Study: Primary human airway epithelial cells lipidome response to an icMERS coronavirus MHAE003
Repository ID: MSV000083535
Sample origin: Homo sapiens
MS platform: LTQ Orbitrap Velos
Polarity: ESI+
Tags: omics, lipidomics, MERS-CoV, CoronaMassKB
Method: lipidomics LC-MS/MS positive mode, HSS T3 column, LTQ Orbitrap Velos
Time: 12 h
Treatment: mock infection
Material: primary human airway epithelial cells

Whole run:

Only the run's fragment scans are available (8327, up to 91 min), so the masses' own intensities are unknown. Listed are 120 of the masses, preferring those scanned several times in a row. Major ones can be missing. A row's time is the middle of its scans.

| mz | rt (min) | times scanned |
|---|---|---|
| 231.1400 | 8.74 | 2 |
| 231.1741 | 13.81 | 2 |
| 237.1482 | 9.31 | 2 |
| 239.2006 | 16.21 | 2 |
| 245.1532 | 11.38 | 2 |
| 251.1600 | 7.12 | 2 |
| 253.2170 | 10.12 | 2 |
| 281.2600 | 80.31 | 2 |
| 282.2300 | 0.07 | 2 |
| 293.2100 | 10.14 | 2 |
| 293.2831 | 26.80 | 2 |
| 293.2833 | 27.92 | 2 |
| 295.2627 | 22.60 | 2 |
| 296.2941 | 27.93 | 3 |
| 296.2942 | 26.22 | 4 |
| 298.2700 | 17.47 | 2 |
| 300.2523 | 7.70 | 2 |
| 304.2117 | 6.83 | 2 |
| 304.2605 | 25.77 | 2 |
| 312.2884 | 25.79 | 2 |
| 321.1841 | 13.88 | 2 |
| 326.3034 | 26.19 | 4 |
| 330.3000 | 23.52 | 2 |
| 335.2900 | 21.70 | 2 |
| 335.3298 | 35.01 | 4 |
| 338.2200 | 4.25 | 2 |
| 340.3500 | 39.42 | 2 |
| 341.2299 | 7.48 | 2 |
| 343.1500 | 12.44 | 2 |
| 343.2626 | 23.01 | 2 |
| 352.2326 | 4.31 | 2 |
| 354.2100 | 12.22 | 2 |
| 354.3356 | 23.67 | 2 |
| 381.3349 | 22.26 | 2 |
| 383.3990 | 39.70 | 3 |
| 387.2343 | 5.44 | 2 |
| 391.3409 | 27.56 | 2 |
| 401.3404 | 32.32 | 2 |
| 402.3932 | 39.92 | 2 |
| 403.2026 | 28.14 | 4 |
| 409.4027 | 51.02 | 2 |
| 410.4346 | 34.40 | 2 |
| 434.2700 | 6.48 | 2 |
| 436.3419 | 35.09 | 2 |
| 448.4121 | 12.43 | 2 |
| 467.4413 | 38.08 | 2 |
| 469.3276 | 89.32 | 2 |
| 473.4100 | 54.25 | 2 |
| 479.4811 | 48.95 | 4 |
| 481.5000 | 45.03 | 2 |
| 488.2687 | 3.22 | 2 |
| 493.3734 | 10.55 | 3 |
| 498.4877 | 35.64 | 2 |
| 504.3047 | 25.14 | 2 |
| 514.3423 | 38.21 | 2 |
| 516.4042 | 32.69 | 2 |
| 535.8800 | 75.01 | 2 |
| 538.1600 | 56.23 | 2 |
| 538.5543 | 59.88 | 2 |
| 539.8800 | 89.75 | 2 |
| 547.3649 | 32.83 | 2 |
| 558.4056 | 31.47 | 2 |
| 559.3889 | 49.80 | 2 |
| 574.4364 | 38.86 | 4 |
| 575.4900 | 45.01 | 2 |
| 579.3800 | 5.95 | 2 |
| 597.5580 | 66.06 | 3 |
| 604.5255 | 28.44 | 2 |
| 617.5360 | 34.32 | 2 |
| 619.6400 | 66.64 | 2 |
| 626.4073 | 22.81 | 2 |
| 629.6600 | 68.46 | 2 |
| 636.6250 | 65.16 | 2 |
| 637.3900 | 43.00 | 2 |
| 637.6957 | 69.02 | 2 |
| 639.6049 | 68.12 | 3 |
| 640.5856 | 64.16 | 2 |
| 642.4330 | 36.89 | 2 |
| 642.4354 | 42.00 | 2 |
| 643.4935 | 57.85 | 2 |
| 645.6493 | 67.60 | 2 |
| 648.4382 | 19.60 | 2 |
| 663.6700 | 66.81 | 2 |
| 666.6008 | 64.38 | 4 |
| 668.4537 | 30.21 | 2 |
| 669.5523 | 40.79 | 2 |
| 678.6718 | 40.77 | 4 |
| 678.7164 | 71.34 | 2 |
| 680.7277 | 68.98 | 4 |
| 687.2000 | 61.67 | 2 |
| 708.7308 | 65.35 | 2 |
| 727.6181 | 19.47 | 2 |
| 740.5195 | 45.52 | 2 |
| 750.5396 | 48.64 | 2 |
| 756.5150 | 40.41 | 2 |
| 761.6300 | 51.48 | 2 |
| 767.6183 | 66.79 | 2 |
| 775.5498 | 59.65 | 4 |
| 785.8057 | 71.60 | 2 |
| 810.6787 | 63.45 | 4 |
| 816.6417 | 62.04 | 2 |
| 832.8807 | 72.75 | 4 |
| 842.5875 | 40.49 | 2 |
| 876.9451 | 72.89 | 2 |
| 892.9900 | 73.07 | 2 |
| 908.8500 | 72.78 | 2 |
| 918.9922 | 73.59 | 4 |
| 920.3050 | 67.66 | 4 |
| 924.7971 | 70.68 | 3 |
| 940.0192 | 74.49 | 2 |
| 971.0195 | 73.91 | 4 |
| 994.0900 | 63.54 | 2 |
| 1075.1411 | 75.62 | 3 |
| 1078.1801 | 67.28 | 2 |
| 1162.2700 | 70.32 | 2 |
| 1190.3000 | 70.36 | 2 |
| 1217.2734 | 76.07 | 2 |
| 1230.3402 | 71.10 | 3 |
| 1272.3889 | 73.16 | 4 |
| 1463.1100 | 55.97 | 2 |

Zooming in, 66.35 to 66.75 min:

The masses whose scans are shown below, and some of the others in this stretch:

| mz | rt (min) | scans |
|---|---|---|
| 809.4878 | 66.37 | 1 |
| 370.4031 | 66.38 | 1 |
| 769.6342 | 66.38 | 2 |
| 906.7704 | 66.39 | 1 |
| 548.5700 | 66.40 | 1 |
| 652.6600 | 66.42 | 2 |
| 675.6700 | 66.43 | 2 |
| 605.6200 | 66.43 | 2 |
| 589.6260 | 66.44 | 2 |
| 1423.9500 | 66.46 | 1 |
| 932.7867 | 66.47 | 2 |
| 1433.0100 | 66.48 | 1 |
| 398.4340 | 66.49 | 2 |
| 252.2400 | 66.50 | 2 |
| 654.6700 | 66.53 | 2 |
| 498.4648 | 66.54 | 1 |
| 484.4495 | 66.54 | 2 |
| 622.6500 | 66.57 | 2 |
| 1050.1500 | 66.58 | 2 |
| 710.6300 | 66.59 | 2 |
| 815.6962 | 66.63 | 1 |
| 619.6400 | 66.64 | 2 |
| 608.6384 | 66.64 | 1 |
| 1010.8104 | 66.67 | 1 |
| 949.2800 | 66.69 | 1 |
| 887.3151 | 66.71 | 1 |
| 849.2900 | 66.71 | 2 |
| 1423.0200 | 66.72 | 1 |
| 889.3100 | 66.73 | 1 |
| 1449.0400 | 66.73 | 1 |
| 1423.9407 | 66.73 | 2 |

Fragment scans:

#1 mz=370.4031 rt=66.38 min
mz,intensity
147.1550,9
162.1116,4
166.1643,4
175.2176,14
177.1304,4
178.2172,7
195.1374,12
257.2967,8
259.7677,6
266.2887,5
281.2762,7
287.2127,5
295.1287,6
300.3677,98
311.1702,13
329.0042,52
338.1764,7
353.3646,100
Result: Ion formula probably C24H52NO+. Much of the strong signal is not assigned to this ion.

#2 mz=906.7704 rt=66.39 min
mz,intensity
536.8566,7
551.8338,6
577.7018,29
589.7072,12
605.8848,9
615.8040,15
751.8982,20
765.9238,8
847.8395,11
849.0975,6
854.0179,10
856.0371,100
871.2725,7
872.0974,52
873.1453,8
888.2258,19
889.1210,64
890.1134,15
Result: Reads as siloxane background ion. A better scan would help confirm this. (p = 0.92)

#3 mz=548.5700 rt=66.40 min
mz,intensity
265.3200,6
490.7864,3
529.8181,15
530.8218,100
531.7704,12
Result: Reads as inorganic or metal-containing ion. (p = 0.65)

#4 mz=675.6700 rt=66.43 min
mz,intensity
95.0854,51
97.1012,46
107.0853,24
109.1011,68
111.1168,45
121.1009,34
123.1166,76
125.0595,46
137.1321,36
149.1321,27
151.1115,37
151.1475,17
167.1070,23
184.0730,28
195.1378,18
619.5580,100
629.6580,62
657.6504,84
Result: By mass alone: 151.1475 C11H19+, 149.1321 C11H17+, 137.1321 C10H17+, 123.1166 C9H15+, 121.1009 C9H13+, 111.1168 C8H15+, 109.1011 C8H13+, 107.0853 C8H11+, 97.1012 C7H13+, 95.0854 C7H11+.

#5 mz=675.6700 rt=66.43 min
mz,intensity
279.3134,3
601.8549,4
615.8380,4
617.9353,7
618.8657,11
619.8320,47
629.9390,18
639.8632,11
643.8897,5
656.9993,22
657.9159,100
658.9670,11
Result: Reads as inorganic or metal-containing ion. (p = 0.65)

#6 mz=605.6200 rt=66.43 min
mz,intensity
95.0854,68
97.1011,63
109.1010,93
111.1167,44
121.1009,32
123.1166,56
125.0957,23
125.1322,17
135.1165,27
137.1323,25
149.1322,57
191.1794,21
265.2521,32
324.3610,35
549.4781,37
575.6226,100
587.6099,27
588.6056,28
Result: Ion formula probably C41H81O2+. A better scan would help confirm this. (p = 0.72).
Annotated peaks:
  95.0854: C7H11+
  97.1011: C7H13+
  109.1010: C8H13+
  111.1167: C8H15+
  121.1009: C9H13+
  123.1166: C9H15+
  125.0957: C8H13O+
  125.1322: C9H17+
  135.1165: C10H15+
  137.1323: C10H17+
  149.1322: C11H17+
  191.1794: C14H23+
  265.2521: C18H33O+
  587.6099: C41H79O+ (loss of H2O)

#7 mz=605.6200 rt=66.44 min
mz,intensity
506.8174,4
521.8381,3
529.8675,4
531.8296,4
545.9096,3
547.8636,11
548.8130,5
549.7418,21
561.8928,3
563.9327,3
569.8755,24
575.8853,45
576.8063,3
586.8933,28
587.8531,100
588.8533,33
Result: Reads as inorganic or metal-containing ion. (p = 0.65)

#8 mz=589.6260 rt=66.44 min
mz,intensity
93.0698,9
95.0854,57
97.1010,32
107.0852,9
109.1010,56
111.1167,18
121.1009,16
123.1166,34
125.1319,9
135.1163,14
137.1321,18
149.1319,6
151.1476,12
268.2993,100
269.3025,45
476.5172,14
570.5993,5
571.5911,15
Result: By mass alone: 151.1476 C11H19+, 149.1319 C11H17+, 137.1321 C10H17+, 135.1163 C10H15+, 125.1319 C9H17+, 123.1166 C9H15+, 121.1009 C9H13+, 111.1167 C8H15+, 109.1010 C8H13+, 107.0852 C8H11+, 97.1010 C7H13+, 95.0854 C7H11+, 93.0698 C7H9+.

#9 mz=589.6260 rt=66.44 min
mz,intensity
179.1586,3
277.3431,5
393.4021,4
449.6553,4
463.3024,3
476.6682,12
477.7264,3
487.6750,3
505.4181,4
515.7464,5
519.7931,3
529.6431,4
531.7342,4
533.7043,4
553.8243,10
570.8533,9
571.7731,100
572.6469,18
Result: Reads as inorganic or metal-containing ion. (p = 0.65)

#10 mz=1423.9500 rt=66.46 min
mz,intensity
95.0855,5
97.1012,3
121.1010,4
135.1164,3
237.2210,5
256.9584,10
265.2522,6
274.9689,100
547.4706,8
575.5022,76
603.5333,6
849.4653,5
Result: Tentatively the lipid CL 68:4 (C77H142O17P2, [M+Na]+). (p = 0.53).
Annotated peaks:
  95.0855: C7H11+
  237.2210: C16H29O+
  256.9584: C3H8NaO8P2+
  265.2522: C18H33O+
  274.9689: C3H10NaO9P2+

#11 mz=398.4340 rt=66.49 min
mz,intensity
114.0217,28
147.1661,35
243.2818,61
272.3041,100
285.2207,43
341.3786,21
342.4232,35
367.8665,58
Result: The ion is C26H56NO+. A better scan would help confirm this. Much of the strong signal is not assigned to this ion.

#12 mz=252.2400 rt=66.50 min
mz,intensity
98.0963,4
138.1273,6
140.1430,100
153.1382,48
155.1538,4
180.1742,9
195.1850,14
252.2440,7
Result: Likely formula C15H29N3 ([M+H]+, ion C15H30N3+). (p = 0.76).
Annotated peaks:
  98.0963: C6H12N+
  138.1273: C9H16N+
  140.1430: C9H18N+
  153.1382: C9H17N2+ (loss of C6H13N)
  180.1742: C12H22N+ (loss of C3H8N2)
  195.1850: C12H23N2+ (loss of C3H7N)
  252.2440: C15H30N3+ (precursor)

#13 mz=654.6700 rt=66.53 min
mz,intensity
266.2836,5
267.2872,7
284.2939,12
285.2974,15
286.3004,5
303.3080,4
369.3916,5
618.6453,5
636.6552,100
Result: Reads as inorganic or metal-containing ion. A better scan would help confirm this. (p = 0.78)

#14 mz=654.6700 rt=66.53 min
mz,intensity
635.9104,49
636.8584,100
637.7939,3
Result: Reads as inorganic or metal-containing ion. A better scan would help confirm this. (p = 0.78)

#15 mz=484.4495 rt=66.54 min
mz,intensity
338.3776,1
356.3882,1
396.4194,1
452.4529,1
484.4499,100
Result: Ion formula probably C33H58NO+. (p = 0.82).
Structure candidates for C33H57NO [M+H]+, most likely first:
  C=C(C)C1CCC2(COC)CCC3(C)C(CCC4C5(C)CCC(N(C)C)C(C)(C)C5CCC43C)C12, p=6%
  C=C(C)C1CCC2(CCN(C)C)CCC3(C)C(CCC4C5(C)CCC(O)C(C)(C)C5CCC43C)C12, p=3%
  C=C(C)C1CCC2(CC(C)(C)N)CCC3(C)C(CCC4C5(C)CCC(O)C(C)(C)C5CCC43C)C12, p=3%
  none of these, p=88%
Annotated peaks:
  338.3776: C23H48N+
  356.3882: C23H50NO+
  396.4194: C26H54NO+ (loss of C7H4)
  484.4499: C33H58NO+ (precursor)

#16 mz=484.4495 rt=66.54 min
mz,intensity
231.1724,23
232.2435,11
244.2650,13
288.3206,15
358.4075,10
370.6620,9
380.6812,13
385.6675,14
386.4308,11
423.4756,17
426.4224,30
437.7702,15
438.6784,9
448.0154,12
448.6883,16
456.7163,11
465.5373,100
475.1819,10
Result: Ion formula probably C33H58NO+. A better scan would help confirm this. Much of the strong signal is not assigned to this ion.

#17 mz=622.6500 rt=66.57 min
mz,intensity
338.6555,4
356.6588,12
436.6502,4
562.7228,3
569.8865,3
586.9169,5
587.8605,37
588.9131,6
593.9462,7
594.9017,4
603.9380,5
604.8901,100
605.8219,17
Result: Reads as inorganic or metal-containing ion. (p = 0.65)

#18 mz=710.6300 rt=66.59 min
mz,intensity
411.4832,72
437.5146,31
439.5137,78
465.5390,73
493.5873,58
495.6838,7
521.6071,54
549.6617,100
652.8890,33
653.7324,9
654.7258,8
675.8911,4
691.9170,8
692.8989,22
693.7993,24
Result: The ion is C43H84NO6+. A better scan would help confirm this.

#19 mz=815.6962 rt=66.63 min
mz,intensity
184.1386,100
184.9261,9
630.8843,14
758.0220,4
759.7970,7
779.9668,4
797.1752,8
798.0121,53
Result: Ion formula probably C47H96N2O6P+. A better scan would help confirm this.

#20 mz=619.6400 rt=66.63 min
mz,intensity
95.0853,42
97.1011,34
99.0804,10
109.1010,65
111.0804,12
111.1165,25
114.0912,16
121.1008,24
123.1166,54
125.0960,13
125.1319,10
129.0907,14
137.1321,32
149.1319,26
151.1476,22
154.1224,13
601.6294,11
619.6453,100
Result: Likely formula C42H82O2 ([M+H]+, ion C42H83O2+). (p = 0.86).
Annotated peaks:
  95.0853: C7H11+
  97.1011: C7H13+
  99.0804: C6H11O+
  109.1010: C8H13+
  111.0804: C7H11O+
  111.1165: C8H15+
  121.1008: C9H13+
  123.1166: C9H15+
  125.0960: C8H13O+
  125.1319: C9H17+
  129.0907: C7H13O2+
  137.1321: C10H17+
  149.1319: C11H17+
  151.1476: C11H19+
  601.6294: C42H81O+ (loss of H2O)

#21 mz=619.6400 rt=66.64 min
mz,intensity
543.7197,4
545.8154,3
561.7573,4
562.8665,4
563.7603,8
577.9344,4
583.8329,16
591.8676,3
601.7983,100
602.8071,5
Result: Reads as inorganic or metal-containing ion. (p = 0.65)

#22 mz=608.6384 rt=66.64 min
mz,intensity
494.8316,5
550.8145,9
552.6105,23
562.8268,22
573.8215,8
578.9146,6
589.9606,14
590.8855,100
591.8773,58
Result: Reads as inorganic or metal-containing ion. (p = 0.65)

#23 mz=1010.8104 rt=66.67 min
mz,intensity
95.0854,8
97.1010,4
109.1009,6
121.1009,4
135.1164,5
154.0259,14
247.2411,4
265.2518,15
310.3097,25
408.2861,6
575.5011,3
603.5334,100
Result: Likely formula C59H112NO9P ([M+H]+, ion C59H113NO9P+). (p = 0.92).
Structure candidates for C59H112NO9P [M+H]+, most likely first:
  CCCCCCCCC=CCCCCCCCC(=O)OCC(COP(=O)(O)OCCNC(=O)CCCCCCCCCCCCCCCCC)OC(=O)CCCCCCCC=CCCCCCCCC, p=44%
  none of these, p=56%
Annotated peaks:
  95.0854: C7H11+
  109.1009: C8H13+
  121.1009: C9H13+
  135.1164: C10H15+
  154.0259: C3H9NO4P+
  265.2518: C18H33O+
  310.3097: C20H40NO+
  408.2861: C20H43NO5P+
  603.5334: C39H71O4+

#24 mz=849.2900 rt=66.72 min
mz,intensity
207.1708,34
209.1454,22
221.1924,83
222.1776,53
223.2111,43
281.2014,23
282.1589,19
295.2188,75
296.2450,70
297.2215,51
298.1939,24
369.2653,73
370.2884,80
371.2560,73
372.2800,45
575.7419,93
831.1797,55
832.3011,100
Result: Reads as siloxane background ion. A better scan would help confirm this. (p = 0.93)

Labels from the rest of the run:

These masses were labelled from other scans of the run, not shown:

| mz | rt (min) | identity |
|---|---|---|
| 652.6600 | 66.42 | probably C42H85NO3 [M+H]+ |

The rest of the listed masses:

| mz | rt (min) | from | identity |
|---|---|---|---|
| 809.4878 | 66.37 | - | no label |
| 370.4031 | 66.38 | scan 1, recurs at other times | tentatively C24H52NO+ (the spectrum may be mixed) (perhaps background, or a peak's tail) |
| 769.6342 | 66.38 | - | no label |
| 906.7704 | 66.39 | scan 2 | probably a siloxane background ion |
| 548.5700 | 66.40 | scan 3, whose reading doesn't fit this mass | no label |
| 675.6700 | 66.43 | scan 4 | no label |
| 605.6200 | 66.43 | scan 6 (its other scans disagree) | tentatively C41H81O2+ |
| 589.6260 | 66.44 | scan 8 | no label |
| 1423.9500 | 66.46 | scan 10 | tentatively CL 68:4, C77H142O17P2 [M+Na]+ |
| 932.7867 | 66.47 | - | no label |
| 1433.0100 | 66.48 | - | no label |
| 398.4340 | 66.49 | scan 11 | probably C26H56NO+ (the spectrum may be mixed) |
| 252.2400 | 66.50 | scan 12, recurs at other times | probably C15H29N3 [M+H]+ (perhaps background, or a peak's tail) |
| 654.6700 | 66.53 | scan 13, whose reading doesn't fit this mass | no label |
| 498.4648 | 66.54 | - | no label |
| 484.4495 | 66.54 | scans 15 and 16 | tentatively C33H58NO+ |
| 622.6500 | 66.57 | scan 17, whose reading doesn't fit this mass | no label |
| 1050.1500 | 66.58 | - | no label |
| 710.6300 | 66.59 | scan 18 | probably C43H84NO6+ |
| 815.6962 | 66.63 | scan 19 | tentatively C47H96N2O6P+ |
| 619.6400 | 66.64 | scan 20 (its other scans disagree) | probably C42H82O2 [M+H]+ |
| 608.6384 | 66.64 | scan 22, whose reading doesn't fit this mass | no label |
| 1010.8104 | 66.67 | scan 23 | probably C59H112NO9P [M+H]+ |
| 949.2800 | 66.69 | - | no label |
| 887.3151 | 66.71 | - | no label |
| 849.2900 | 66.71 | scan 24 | probably a siloxane background ion |
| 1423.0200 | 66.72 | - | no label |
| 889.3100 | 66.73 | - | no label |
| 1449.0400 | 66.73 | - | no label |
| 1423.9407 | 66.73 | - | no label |